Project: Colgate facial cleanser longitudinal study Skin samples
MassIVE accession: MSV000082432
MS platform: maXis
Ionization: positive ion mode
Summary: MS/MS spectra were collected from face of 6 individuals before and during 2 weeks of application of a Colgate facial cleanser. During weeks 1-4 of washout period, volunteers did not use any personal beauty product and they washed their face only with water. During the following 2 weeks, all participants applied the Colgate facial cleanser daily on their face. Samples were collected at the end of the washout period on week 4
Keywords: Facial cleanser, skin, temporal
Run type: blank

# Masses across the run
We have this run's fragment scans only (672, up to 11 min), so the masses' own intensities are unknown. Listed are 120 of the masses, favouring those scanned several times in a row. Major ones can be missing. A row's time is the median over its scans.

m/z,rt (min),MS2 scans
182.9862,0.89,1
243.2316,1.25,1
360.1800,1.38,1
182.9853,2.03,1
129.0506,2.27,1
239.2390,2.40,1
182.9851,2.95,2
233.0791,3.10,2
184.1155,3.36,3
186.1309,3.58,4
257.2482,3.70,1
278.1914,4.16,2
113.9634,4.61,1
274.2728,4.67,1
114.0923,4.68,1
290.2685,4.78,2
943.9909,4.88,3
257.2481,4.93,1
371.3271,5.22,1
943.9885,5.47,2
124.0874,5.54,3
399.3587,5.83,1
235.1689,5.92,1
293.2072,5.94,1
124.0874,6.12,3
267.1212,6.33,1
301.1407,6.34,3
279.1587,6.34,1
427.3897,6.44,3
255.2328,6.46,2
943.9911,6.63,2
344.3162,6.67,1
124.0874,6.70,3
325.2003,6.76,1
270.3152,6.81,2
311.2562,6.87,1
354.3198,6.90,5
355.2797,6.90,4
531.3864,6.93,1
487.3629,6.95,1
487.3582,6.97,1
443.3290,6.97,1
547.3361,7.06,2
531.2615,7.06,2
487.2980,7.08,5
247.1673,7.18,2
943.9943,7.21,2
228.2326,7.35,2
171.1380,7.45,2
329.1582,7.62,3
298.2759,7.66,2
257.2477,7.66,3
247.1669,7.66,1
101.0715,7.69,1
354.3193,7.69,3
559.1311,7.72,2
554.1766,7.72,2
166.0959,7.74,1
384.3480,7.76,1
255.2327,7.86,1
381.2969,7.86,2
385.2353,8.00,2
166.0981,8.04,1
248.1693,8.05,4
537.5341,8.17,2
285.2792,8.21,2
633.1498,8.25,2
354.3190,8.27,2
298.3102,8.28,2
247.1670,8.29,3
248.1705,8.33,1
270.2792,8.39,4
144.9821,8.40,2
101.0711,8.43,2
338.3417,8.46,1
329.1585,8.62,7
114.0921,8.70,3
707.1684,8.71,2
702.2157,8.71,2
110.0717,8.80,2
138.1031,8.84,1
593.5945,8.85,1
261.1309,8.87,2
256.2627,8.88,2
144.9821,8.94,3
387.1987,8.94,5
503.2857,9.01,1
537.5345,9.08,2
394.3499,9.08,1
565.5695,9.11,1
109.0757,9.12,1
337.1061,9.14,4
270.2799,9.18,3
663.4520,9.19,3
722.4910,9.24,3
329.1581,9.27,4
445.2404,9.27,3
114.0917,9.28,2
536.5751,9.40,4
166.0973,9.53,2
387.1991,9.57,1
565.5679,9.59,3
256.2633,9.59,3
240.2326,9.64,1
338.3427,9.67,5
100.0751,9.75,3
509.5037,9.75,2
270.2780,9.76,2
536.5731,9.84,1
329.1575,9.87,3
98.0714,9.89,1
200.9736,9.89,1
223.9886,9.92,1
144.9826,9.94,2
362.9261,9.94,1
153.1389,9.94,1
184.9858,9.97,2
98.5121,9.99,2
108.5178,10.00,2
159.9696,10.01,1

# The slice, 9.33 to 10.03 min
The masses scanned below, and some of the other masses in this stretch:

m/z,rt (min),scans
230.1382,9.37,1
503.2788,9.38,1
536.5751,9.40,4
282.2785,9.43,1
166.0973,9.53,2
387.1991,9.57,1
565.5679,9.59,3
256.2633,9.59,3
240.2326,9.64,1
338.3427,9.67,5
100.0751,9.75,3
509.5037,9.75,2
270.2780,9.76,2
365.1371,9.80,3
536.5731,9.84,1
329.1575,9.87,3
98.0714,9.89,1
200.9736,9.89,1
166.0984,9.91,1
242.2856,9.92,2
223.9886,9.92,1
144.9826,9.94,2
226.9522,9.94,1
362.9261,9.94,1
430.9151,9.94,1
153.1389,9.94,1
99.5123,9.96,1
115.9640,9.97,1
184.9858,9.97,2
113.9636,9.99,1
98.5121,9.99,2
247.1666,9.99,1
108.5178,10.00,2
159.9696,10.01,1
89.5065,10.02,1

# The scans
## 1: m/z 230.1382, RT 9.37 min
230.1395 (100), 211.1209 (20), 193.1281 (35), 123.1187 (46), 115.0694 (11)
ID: Best ion formula, uncertain: C11H20NO4+.

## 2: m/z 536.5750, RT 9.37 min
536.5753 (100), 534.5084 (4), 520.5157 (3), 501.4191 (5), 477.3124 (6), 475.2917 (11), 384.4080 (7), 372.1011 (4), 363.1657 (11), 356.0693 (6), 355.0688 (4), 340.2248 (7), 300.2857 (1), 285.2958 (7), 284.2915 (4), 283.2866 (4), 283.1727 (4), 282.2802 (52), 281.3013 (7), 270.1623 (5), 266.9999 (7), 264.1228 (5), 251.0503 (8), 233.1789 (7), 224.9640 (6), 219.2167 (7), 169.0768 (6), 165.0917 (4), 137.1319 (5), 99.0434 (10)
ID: Best ion formula, uncertain: C36H74NO+.

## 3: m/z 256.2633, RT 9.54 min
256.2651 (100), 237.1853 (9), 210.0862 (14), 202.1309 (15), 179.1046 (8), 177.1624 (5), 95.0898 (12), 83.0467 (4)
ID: Best ion formula, uncertain: C16H34NO+.

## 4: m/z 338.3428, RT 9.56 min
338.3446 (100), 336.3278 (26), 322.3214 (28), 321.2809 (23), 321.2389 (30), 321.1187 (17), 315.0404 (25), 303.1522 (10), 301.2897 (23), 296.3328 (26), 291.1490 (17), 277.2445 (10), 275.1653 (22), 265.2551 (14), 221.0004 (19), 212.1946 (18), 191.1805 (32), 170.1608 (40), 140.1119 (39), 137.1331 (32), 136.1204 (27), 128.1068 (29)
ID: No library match. No confident formula. Mass differences fit C2H2O to 296.3328. Low-mass fragments fit 137.1331 C10H17+.

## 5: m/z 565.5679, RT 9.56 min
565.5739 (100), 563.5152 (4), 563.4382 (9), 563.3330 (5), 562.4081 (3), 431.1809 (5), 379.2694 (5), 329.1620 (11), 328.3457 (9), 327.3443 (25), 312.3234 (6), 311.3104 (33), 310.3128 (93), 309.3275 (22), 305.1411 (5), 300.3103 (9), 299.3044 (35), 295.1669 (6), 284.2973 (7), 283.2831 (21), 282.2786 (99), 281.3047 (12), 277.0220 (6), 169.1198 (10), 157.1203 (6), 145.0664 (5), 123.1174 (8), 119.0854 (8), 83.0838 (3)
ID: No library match. No confident formula. Low-mass fragments fit 123.1174 C9H15+, 119.0854 C9H11+.

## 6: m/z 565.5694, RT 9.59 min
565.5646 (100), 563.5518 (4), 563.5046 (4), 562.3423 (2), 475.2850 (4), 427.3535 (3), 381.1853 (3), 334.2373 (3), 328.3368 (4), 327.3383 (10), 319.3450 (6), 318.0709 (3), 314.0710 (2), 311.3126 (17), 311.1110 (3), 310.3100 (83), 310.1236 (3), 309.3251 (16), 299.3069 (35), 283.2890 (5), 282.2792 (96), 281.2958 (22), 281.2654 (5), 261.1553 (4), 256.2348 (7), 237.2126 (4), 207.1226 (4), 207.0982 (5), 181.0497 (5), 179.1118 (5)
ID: [M+H]+ of C36H72N2O2; probably N-[2-(hexadecanoylamino)ethyl]octadecanamide, CCCCCCCCCCCCCCCCCC(=O)NCCNC(=O)CCCCCCCCCCCCCCC or a near isomer. Confidence 0.71.
Peaks:
  565.5646: precursor
  327.3383: C20H43N2O+
  310.3100: C20H40NO+
  309.3251: C20H41N2+
  299.3069: C18H39N2O+
  282.2792: C18H36NO+
  281.2958: C18H37N2+

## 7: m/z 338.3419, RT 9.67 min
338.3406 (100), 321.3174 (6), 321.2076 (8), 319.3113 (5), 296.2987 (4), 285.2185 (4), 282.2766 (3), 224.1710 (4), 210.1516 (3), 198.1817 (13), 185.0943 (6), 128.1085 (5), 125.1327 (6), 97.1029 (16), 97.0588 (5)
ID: Ion formula C22H44NO+; adduct and structure open. This scan alone may not settle the call.

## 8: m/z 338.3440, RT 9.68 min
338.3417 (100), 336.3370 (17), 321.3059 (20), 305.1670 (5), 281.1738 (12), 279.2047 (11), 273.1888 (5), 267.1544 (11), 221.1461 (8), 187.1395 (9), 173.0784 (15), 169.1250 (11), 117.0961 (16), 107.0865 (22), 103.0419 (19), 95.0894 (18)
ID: Best ion formula, uncertain: C22H44NO+. This scan alone may not settle the call.

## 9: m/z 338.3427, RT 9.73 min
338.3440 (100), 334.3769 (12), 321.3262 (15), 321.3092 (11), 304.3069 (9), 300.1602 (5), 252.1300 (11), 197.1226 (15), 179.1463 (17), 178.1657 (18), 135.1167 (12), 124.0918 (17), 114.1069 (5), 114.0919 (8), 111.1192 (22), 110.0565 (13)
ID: Ion formula C22H44NO+; adduct and structure open. This scan alone may not settle the call.

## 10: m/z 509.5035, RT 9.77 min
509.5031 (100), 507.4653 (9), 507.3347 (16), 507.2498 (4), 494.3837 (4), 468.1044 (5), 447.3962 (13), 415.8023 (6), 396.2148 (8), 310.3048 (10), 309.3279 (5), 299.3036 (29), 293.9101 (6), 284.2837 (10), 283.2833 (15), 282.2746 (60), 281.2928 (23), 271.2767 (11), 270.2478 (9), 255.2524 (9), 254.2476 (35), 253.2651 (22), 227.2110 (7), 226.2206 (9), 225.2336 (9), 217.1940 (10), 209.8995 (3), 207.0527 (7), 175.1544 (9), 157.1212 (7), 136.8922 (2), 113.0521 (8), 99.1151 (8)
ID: Best ion formula, uncertain: C32H65N2O2+. This scan alone may not settle the call.

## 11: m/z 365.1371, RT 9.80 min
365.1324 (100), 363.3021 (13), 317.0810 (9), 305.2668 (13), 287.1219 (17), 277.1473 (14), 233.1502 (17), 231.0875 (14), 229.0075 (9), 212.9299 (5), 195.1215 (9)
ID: Best ion formula, uncertain: C20H22NaO5+. This ion alone may not settle the call.

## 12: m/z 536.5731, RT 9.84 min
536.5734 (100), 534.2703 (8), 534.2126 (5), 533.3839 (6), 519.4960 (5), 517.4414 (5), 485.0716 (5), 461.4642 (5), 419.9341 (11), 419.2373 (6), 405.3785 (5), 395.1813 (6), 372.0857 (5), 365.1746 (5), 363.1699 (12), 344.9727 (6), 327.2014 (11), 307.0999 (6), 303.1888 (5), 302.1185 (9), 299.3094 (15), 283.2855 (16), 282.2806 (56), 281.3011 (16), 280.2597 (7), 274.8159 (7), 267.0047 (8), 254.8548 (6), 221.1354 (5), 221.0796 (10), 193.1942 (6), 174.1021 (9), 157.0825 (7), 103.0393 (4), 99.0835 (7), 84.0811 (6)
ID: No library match. No confident formula. Low-mass fragments fit 103.0393 C4H7O3+, 84.0811 C5H10N+.

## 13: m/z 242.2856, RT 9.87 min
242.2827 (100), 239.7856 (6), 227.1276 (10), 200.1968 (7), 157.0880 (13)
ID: Ion formula C16H36N+; adduct and structure open. This scan alone may not settle the call.

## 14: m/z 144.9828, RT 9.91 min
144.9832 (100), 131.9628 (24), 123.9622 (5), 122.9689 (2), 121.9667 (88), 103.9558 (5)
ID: Best ion formula, uncertain: C5H2N2NaS+. This scan alone may not settle the call. Some main peaks are unassigned, so the spectrum may be mixed.

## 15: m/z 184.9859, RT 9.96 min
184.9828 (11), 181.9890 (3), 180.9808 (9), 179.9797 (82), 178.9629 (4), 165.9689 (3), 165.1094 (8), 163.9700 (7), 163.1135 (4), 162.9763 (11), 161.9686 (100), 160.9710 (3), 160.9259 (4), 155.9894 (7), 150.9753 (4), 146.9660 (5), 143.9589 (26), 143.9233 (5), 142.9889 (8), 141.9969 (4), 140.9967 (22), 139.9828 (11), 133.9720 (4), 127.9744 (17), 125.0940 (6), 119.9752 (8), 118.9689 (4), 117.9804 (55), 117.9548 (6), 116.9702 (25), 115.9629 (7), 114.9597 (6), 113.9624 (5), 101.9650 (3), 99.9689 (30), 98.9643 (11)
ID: Likely inorganic or metal-containing ion. Confidence 0.80.

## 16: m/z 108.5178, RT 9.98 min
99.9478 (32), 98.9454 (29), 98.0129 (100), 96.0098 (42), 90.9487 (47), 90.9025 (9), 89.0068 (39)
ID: Likely inorganic or metal-containing ion. This scan alone may not settle the call. Confidence 0.76.

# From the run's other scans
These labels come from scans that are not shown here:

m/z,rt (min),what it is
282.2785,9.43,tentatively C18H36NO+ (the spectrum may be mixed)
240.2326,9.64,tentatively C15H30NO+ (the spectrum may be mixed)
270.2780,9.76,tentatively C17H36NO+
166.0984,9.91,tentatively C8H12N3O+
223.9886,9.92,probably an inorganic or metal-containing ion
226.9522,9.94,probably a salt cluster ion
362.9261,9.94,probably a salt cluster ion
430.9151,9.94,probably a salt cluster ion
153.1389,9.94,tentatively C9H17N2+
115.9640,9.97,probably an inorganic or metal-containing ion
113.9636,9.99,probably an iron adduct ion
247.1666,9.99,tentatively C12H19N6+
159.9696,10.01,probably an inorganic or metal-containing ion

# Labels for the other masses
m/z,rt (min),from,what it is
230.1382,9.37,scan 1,tentatively C11H20NO4+
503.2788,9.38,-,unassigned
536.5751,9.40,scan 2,tentatively C36H74NO+
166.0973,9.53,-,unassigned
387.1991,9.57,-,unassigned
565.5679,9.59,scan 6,"likely N-[2-(hexadecanoylamino)ethyl]octadecanamide or an isomer, C36H72N2O2 [M+H]+, usually a lab contaminant"
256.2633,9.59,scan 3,tentatively C16H34NO+
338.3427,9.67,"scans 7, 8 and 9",probably C22H44NO+
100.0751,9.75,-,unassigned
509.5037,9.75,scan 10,tentatively C32H65N2O2+
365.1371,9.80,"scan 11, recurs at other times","tentatively C20H22NaO5+ (perhaps background, or a peak's tail)"
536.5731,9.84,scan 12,unassigned
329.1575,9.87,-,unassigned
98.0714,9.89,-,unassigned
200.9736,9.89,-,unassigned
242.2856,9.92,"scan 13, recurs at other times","probably C16H36N+ (perhaps background, or a peak's tail)"
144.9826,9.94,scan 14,tentatively C5H2N2NaS+ (the spectrum may be mixed)
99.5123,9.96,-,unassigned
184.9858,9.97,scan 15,probably an inorganic or metal-containing ion
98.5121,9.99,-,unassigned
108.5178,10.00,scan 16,probably an inorganic or metal-containing ion
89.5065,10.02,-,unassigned